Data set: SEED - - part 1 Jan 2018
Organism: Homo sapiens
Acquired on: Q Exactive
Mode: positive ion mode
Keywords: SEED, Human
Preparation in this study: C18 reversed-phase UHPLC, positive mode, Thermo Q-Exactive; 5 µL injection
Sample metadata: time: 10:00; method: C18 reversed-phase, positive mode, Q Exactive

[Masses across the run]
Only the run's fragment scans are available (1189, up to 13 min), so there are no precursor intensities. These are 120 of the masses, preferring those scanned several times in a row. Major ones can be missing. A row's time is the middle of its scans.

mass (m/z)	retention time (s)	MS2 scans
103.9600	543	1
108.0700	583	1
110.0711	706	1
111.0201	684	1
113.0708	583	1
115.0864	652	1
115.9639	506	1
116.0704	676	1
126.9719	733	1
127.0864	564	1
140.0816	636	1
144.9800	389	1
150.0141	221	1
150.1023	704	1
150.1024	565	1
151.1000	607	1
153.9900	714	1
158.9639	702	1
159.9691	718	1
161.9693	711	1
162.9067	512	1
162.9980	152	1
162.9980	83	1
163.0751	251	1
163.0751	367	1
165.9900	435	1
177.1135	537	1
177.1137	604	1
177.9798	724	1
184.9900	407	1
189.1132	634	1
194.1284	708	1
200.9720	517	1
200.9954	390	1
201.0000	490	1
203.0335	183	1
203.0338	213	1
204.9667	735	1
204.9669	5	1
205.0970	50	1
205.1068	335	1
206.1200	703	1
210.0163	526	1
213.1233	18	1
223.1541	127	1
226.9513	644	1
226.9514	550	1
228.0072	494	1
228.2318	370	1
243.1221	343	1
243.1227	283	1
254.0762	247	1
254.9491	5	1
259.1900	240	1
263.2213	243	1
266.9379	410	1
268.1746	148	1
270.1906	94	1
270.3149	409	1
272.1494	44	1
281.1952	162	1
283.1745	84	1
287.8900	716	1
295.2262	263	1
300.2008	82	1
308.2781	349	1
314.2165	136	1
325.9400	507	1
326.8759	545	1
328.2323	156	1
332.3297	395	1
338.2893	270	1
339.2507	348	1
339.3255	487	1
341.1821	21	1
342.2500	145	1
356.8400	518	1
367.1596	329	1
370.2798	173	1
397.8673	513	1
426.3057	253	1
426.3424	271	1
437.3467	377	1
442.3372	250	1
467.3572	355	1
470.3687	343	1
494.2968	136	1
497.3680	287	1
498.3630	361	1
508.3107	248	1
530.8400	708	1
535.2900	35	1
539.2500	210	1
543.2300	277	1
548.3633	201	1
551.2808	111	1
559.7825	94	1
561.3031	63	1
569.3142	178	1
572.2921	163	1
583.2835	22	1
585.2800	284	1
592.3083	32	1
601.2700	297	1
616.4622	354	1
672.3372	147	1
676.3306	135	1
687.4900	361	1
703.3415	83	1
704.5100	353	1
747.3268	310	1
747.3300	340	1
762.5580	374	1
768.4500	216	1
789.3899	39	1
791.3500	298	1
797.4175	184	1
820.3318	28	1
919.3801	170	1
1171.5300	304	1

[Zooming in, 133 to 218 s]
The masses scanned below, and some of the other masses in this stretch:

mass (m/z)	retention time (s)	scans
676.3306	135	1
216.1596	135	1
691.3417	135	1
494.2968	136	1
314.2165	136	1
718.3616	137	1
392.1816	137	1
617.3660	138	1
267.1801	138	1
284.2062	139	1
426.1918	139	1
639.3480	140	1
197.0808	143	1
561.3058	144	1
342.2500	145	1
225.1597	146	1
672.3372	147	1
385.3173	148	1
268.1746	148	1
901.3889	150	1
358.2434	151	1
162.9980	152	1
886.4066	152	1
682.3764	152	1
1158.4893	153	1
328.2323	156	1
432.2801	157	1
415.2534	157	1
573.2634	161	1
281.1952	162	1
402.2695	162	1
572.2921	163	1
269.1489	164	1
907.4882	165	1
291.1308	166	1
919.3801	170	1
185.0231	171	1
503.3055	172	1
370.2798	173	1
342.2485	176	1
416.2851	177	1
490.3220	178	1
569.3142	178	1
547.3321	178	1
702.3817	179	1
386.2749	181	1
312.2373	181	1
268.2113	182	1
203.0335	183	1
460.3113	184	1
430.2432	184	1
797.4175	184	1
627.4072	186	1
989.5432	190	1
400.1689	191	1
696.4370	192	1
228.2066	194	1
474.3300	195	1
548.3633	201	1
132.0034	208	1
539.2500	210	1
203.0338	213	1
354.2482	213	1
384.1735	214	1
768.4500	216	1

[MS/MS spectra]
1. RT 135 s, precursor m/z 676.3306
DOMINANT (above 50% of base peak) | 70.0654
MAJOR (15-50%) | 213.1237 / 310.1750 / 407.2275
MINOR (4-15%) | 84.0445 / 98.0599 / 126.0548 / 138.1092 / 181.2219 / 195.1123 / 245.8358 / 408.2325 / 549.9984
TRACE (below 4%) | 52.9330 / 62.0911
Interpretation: Ion C31H46N7O10+, likely [M+H]+ of C31H45N7O10; structure open.
Fragment ions: 70.0654 C4H8N+ | 84.0445 C4H6NO+ | 98.0599 C5H8NO+ | 126.0548 C6H8NO2+ | 195.1123 C10H15N2O2+ | 213.1237 C10H17N2O3+

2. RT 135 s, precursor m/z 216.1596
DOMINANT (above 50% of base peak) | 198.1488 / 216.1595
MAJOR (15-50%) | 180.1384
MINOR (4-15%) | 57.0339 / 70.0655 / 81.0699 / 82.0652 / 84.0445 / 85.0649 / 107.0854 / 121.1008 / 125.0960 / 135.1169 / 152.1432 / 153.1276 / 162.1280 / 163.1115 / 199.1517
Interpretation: Ion C11H22NO3+, likely [M+H]+ of C11H21NO3; structure open.
Fragment ions: 57.0339 C3H5O+ | 70.0655 C4H8N+ | 81.0699 C6H9+ | 82.0652 C5H8N+ | 84.0445 C4H6NO+ | 85.0649 C5H9O+ | 107.0854 C8H11+ | 121.1008 C9H13+ | 125.0960 C8H13O+ (C3H9NO2 lost) | 135.1169 C10H15+ | 152.1432 C10H18N+ (CH2O2 + H2O lost) | 153.1276 C10H17O+ (CH5NO2 lost) | 162.1280 C11H16N+ (3 H2O lost) | 163.1115 C11H15O+ (2 H2O + NH3 lost) | 180.1384 C11H18NO+ (2 H2O lost) | 198.1488 C11H20NO2+ (H2O lost) | 216.1595 C11H22NO3+ precursor

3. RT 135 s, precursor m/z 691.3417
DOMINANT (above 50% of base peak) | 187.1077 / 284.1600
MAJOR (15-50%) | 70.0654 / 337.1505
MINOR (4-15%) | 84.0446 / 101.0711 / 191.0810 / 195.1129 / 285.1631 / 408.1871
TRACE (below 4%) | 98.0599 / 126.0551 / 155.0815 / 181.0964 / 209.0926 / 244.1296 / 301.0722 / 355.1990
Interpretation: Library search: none. Formula: undetermined. By mass alone: 101.0711 C4H9N2O+, 84.0446 C4H6NO+, 70.0654 C4H8N+.

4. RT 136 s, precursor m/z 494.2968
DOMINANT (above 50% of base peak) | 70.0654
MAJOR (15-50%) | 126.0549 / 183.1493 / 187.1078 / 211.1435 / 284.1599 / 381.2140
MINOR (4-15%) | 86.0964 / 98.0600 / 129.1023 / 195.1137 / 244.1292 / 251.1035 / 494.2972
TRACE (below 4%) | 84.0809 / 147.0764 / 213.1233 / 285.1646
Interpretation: Ion C24H40N5O6+, likely [M+H]+ of C24H39N5O6; structure open.
Fragment ions: 70.0654 C4H8N+ | 86.0964 C5H12N+ | 98.0600 C5H8NO+ | 126.0549 C6H8NO2+ | 129.1023 C6H13N2O+ | 183.1493 C10H19N2O+ | 187.1078 C8H15N2O3+ | 211.1435 C11H19N2O2+ | 244.1292 C10H18N3O4+ | 251.1035 C12H15N2O4+ | 284.1599 C13H22N3O4+ | 381.2140 C18H29N4O5+ | 494.2972 C24H40N5O6+ precursor

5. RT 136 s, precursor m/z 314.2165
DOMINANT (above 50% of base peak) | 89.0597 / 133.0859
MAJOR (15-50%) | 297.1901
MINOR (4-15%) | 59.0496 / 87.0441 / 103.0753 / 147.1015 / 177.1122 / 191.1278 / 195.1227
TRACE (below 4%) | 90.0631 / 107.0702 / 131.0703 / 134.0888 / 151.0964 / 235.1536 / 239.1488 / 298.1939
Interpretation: Ion C13H32NO7+, likely [M+NH4]+ of C13H28O7; structure open.
Fragment ions: 59.0496 C3H7O+ | 87.0441 C4H7O2+ | 89.0597 C4H9O2+ | 103.0753 C5H11O2+ | 133.0859 C6H13O3+ | 147.1015 C7H15O3+ | 195.1227 C8H19O5+ | 297.1901 C13H29O7+ (NH3 lost)

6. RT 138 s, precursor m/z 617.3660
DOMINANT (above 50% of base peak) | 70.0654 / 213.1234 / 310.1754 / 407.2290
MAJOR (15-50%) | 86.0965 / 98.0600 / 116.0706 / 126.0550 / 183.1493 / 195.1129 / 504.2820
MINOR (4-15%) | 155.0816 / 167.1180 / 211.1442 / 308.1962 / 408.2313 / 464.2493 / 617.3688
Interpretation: Ion C31H49N6O7+, likely [M+H]+ of C31H48N6O7; structure open.
Possible structures for C31H48N6O7 [M+H]+ (probability): CC(C)CC(N)C(=O)N1CCCC1C(=O)N1CCCC1C(=O)N1CCCC1C(=O)N1CCCC1C(=O)N1CCCC1C(=O)O (0.23) | CCC(C)C(N)C(=O)N1CCCC1C(=O)N1CCCC1C(=O)N1CCCC1C(=O)N1CCCC1C(=O)N1CCCC1C(=O)O (in silico) (0.12) | other (0.65)
Fragment ions: 70.0654 C4H8N+ | 86.0965 C5H12N+ | 98.0600 C5H8NO+ | 116.0706 C5H10NO2+ | 126.0550 C6H8NO2+ | 155.0816 C7H11N2O2+ | 167.1180 C9H15N2O+ | 183.1493 C10H19N2O+ | 195.1129 C10H15N2O2+ | 211.1442 C11H19N2O2+ | 213.1234 C10H17N2O3+ | 308.1962 C16H26N3O3+ | 310.1754 C15H24N3O4+ | 407.2290 C20H31N4O5+ | 464.2493 C22H34N5O6+ | 504.2820 C25H38N5O6+ | 617.3688 C31H49N6O7+ precursor

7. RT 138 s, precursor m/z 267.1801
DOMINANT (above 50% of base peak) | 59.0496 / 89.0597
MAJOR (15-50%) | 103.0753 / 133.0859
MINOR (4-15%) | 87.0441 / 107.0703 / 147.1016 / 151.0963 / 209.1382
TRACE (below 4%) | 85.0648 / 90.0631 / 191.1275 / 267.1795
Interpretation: Composition C12H27O6+; not identified further. Class: Organooxygen compounds.
Fragment ions: 59.0496 C3H7O+ | 87.0441 C4H7O2+ | 89.0597 C4H9O2+ | 103.0753 C5H11O2+ | 107.0703 C4H11O3+ | 133.0859 C6H13O3+ | 147.1016 C7H15O3+ | 151.0963 C6H15O4+ | 209.1382 C9H21O5+ (C3H6O lost) | 267.1795 C12H27O6+ precursor

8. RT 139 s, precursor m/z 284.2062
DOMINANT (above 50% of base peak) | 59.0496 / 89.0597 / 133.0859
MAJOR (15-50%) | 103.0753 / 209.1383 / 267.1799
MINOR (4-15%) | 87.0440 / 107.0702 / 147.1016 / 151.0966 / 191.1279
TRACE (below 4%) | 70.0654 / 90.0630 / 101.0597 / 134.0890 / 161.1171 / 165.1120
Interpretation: Ion C12H30NO6+, likely [M+NH4]+ of C12H26O6; structure open.
Possible structures for C12H26O6 [M+NH4]+ (probability): CC(CO)OCC(C)OCCOCCOCCO (in silico) (0.05) | CC(O)COC(C)COCCOCCOCCO (in silico) (0.05) | COCCOCCOCCOCCOC(C)CO (0.03) | other (0.87)
Fragment ions: 59.0496 C3H7O+ | 87.0440 C4H7O2+ | 89.0597 C4H9O2+ | 103.0753 C5H11O2+ | 107.0702 C4H11O3+ | 133.0859 C6H13O3+ | 147.1016 C7H15O3+ | 151.0966 C6H15O4+ | 191.1279 C9H19O4+ | 209.1383 C9H21O5+ (C3H9NO lost) | 267.1799 C12H27O6+ (NH3 lost)

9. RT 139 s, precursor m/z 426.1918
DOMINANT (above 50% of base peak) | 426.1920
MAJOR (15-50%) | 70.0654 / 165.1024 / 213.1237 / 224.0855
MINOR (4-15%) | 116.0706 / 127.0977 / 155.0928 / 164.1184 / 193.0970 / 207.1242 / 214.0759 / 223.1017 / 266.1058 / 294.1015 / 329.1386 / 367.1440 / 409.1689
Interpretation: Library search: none. Candidate ion formulas, none certain: C17H28N7O4S+ 0.15. By mass alone: 165.1024 C9H13N2O+, 164.1184 C9H14N3+, 155.0928 C6H11N4O+, 127.0977 C5H11N4+, 116.0706 C5H10NO2+, 70.0654 C4H8N+.

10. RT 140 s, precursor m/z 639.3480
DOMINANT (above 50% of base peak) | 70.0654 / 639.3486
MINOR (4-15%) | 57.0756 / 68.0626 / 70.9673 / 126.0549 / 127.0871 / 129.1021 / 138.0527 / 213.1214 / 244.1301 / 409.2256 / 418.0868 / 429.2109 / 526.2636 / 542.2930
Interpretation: Elutes with scan 6, and the two masses fit one molecule, C31H48N6O7, as [M+H]+ there and [M+Na]+ here. So this ion is probably C31H48N6NaO7+.
Fragment ions: 70.0654 C4H8N+ | 126.0549 C6H8NO2+ | 127.0871 C6H11N2O+ | 129.1021 C6H13N2O+ | 138.0527 C5H9NNaO2+ | 213.1214 C8H18N2NaO3+ | 429.2109 C20H30N4NaO5+ | 526.2636 C25H37N5NaO6+ | 542.2930 C26H41N5NaO6+ (C5H7NO lost) | 639.3486 C31H48N6NaO7+ precursor

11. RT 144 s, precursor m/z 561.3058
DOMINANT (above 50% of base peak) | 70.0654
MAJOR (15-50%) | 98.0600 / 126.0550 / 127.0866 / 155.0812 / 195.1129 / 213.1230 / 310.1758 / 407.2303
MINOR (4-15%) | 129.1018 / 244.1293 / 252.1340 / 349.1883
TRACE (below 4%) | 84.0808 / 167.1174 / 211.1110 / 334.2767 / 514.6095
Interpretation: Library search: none. Candidate ion formulas, none certain: C24H45N6O7S+ 0.38. By mass alone: 155.0812 C7H11N2O2+, 129.1018 C6H13N2O+, 127.0866 C6H11N2O+, 126.0550 C6H8NO2+, 98.0600 C5H8NO+, 70.0654 C4H8N+.

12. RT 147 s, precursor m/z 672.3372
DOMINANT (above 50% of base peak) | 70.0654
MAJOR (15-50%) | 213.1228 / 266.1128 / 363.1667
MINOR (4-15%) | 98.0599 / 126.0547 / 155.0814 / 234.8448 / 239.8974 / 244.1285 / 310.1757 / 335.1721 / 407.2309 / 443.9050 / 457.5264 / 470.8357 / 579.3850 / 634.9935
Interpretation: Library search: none. Formula: undetermined. By mass alone: 126.0547 C6H8NO2+, 98.0599 C5H8NO+, 70.0654 C4H8N+.

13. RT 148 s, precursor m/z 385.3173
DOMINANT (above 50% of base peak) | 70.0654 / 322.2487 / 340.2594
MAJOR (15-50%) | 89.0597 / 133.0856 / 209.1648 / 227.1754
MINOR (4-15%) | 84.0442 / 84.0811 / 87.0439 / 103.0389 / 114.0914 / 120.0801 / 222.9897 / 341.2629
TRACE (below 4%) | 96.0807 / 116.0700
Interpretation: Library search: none. Formula: undetermined. Neutral losses: C2H7N to 340.2594. By mass alone: 133.0856 C6H13O3+, 114.0914 C6H12NO+, 103.0389 C4H7O3+, 89.0597 C4H9O2+, 87.0439 C4H7O2+, 84.0811 C5H10N+, 70.0654 C4H8N+.

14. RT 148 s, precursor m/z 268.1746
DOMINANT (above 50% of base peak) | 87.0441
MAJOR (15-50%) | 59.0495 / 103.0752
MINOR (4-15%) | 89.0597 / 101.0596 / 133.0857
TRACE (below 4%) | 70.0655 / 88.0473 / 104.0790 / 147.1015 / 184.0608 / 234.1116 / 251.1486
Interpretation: Ion C11H26NO6+, likely [M+NH4]+ of C11H22O6; structure open.
Fragment ions: 59.0495 C3H7O+ | 87.0441 C4H7O2+ | 89.0597 C4H9O2+ | 101.0596 C5H9O2+ | 103.0752 C5H11O2+ | 133.0857 C6H13O3+

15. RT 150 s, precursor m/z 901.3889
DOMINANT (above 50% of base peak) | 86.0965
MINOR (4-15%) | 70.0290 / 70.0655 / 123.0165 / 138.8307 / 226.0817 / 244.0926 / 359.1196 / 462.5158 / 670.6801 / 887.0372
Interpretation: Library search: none. Formula: undetermined. By mass alone: 86.0965 C5H12N+, 70.0655 C4H8N+, 70.0290 C3H4NO+.

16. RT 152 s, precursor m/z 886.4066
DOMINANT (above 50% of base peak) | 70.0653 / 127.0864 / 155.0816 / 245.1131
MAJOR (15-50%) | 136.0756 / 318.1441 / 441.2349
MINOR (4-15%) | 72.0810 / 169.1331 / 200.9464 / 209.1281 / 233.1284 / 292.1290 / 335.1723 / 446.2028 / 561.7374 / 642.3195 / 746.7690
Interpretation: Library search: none. Formula: undetermined. By mass alone: 169.1331 C9H17N2O+, 155.0816 C7H11N2O2+, 136.0756 C8H10NO+, 127.0864 C6H11N2O+, 72.0810 C4H10N+, 70.0653 C4H8N+.

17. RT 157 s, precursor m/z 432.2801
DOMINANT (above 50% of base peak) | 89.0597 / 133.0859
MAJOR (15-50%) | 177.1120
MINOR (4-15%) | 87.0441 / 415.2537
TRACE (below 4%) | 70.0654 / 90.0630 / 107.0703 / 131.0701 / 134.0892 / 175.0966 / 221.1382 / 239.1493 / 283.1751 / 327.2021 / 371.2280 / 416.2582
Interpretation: [M+NH4]+ of C18H38O10, probably Nonaethylene glycol, OCCOCCOCCOCCOCCOCCOCCOCCOCCO. Class: Organooxygen compounds.
Possible structures for C18H38O10 [M+NH4]+ (probability): Nonaethylene glycol, OCCOCCOCCOCCOCCOCCOCCOCCOCCO (0.88) | other (0.12)
Fragment ions: 87.0441 C4H7O2+ | 89.0597 C4H9O2+ from *CCOCCO | 133.0859 C6H13O3+ from *CCOCCOCCO | 177.1120 C8H17O4+ from *CCOCCOCCOCCO | 415.2537 C18H39O10+ (NH3 lost)

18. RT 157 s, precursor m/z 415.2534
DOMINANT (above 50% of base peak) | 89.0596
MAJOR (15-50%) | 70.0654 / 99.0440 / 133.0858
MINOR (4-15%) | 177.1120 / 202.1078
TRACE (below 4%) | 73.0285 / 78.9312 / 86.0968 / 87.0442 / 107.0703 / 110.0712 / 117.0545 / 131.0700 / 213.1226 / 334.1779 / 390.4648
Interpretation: Comes out with scan 17, and together they fit one molecule, C18H38O10, as [M+NH4]+ there and [M+H]+ here. From this scan alone: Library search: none. Formula: undetermined. By mass alone: 133.0858 C6H13O3+, 99.0440 C5H7O2+, 89.0596 C4H9O2+, 70.0654 C4H8N+.

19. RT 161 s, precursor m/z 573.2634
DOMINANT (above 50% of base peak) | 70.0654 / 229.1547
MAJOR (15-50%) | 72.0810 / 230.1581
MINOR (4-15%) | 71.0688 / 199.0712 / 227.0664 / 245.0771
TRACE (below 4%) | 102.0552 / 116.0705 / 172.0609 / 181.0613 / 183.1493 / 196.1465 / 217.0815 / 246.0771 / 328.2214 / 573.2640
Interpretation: Ion C25H38N6NaO8+, likely [M+Na]+ of C25H38N6O8; structure open. This scan alone may not settle the call.
Fragment ions: 70.0654 C4H8N+ | 72.0810 C4H10N+ | 199.0712 C8H11N2O4+ | 227.0664 C9H11N2O5+ | 229.1547 C11H21N2O3+ | 573.2640 C25H38N6NaO8+ precursor

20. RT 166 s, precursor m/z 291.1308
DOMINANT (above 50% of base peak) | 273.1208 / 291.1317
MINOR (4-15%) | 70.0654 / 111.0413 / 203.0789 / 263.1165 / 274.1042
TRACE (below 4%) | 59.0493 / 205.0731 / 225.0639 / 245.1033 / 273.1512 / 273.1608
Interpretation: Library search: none. Candidate ion formulas, none certain: C13H20N2NaO4+ 0.65. Top candidate: [M+Na]+ of C13H20N2O4. Under C13H20N2NaO4+: peaks explained: 274.1042 C13H17NNaO4+, 273.1208 C13H18N2NaO3+, 203.0789 C9H12N2NaO2+, 111.0413 C4H8NaO2+, 70.0654 C4H8N+, 59.0493 C3H7O+. Neutral losses: NH3 to 274.1042, H2O to 273.1208.

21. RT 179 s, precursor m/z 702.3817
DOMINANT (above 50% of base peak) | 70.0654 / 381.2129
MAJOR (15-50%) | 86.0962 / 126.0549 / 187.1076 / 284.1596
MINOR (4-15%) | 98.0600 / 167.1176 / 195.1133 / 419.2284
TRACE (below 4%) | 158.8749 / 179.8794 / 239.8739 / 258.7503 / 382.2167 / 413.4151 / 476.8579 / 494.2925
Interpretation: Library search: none. Formula: undetermined. By mass alone: 167.1176 C9H15N2O+, 126.0549 C6H8NO2+, 98.0600 C5H8NO+, 86.0962 C5H12N+, 70.0654 C4H8N+.

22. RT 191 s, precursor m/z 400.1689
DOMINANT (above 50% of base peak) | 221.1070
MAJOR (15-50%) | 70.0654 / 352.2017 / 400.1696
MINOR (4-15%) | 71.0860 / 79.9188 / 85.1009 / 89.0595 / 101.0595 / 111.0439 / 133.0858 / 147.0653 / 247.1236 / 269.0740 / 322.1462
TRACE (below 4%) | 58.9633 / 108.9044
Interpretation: [M+H]+ of C21H25N3O3S, probably Quetiapine Sulfoxide, [O-][S+]1c2ccccc2N=C(N2CCN(CCOCCO)CC2)c2ccccc21. Class: Benzothiazepines.
Possible structures for C21H25N3O3S [M+H]+ (probability): Quetiapine Sulfoxide, [O-][S+]1c2ccccc2N=C(N2CCN(CCOCCO)CC2)c2ccccc21 (0.90) | other (0.10)
Fragment ions: 70.0654 C4H8N+ | 71.0860 C5H11+ | 85.1009 C6H13+ | 101.0595 C5H9O2+ | 111.0439 C6H7O2+ | 221.1070 C15H13N2+ | 269.0740 C15H13N2OS+ | 322.1462 C17H24NO3S+ (C4H2N2 lost) | 352.2017 C21H26N3O2+ (OS lost) | 400.1696 C21H26N3O3S+ precursor

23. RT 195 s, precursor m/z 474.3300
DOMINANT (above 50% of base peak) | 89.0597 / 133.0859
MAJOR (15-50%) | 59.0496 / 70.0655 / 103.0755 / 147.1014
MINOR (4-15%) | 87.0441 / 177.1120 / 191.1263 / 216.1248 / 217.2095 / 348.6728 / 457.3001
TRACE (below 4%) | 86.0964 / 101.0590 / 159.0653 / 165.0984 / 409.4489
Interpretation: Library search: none. Formula: undetermined. By mass alone: 147.1014 C7H15O3+, 133.0859 C6H13O3+, 103.0755 C5H11O2+, 89.0597 C4H9O2+, 70.0655 C4H8N+, 59.0496 C3H7O+.

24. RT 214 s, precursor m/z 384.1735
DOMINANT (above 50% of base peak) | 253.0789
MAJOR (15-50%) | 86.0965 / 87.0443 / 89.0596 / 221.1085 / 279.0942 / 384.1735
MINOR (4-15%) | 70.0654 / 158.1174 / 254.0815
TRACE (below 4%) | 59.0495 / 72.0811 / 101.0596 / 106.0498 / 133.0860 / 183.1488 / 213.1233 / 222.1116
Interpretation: [M+H]+ of C21H25N3O2S, probably Quetiapine, OCCOCCN1CCN(C2=Nc3ccccc3Sc3ccccc32)CC1.
Possible structures for C21H25N3O2S [M+H]+ (probability): Quetiapine, OCCOCCN1CCN(C2=Nc3ccccc3Sc3ccccc32)CC1 (0.87) | other (0.13)
Fragment ions: 70.0654 C4H8N+ | 86.0965 C5H12N+ | 87.0443 C4H7O2+ | 158.1174 C8H16NO2+ | 253.0789 C15H13N2S+ | 279.0942 C17H15N2S+ | 384.1735 C21H26N3O2S+ precursor

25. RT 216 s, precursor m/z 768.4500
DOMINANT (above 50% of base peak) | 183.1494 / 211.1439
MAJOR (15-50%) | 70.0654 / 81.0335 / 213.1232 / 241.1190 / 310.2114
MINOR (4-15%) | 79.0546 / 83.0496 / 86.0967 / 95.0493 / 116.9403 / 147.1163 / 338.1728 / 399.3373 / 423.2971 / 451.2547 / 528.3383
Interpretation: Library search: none. Formula: undetermined. By mass alone: 147.1163 C11H15+, 95.0493 C6H7O+, 86.0967 C5H12N+, 83.0496 C5H7O+, 81.0335 C5H5O+, 79.0546 C6H7+, 70.0654 C4H8N+.

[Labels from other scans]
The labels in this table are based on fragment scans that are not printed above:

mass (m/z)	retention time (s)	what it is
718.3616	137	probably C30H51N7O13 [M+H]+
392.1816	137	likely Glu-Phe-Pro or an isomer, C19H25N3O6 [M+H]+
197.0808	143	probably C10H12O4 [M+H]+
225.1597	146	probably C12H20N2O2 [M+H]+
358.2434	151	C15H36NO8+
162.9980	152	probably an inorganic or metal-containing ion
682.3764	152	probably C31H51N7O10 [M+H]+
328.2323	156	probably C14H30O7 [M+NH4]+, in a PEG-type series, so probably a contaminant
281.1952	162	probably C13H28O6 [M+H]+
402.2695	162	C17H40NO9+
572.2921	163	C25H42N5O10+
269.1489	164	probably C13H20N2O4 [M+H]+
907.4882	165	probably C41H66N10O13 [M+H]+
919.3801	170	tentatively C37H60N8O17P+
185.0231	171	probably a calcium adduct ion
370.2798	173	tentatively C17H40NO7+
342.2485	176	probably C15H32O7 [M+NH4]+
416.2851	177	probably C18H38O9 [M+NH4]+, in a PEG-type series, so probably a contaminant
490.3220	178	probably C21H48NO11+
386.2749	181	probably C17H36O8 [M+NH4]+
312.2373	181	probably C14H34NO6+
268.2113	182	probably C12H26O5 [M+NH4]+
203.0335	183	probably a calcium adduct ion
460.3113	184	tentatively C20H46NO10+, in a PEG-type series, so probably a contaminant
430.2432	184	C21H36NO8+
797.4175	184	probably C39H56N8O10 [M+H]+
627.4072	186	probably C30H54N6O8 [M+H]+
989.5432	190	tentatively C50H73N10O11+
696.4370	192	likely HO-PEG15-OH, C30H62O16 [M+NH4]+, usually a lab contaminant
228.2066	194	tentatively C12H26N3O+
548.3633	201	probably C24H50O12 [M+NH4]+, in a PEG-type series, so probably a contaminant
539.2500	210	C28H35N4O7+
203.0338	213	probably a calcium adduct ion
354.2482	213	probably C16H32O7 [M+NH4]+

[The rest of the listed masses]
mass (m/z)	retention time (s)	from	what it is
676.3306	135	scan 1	probably C31H45N7O10 [M+H]+
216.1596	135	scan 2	probably C11H21NO3 [M+H]+
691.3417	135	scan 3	unknown
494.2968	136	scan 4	probably C24H39N5O6 [M+H]+
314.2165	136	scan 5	probably C13H28O7 [M+NH4]+
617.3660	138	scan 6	probably C31H48N6O7 [M+H]+
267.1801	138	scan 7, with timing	probably [M+H]+ of the molecule that gives 284.2062 (C12H26O6), in a PEG-type series, so probably a contaminant
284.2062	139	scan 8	probably C12H26O6 [M+NH4]+, in a PEG-type series, so probably a contaminant
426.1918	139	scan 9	unknown
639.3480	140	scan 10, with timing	probably [M+Na]+ of the molecule that gives 617.3660 (C31H48N6O7)
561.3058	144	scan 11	unknown
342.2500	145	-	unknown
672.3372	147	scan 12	unknown
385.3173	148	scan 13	unknown
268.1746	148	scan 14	probably C11H22O6 [M+NH4]+
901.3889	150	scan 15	unknown
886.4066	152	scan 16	unknown
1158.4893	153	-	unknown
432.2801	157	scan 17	likely Nonaethylene glycol, C18H38O10 [M+NH4]+, usually a lab contaminant
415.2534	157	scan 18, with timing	probably [M+H]+ of the molecule that gives 432.2801 (likely Nonaethylene glycol), usually a lab contaminant
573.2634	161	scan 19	probably C25H38N6O8 [M+Na]+
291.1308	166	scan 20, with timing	probably [M+Na]+ of the molecule that gives 269.1489 (C13H20N2O4)
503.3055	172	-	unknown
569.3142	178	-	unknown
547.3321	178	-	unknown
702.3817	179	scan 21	unknown
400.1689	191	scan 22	likely Quetiapine Sulfoxide, C21H25N3O3S [M+H]+
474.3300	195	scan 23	unknown
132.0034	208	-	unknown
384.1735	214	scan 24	likely Quetiapine, C21H25N3O2S [M+H]+
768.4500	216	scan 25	unknown

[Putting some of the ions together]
- At 138 s, 2 masses probably come from one molecule, C31H48N6O7: 617.3660 [M+H]+ and 639.3480 [M+Na]+.
- At 139 s, 2 masses probably come from one molecule, C12H26O6, in a PEG-type series, so probably a contaminant: 284.2062 [M+NH4]+ and 267.1801 [M+H]+.
- At 157 s, 2 masses probably come from one molecule, likely Nonaethylene glycol (C18H38O10), usually a lab contaminant: 432.2801 [M+NH4]+ and 415.2534 [M+H]+.
- At 164 s, 2 masses probably come from one molecule, C13H20N2O4: 269.1489 [M+H]+ and 291.1308 [M+Na]+.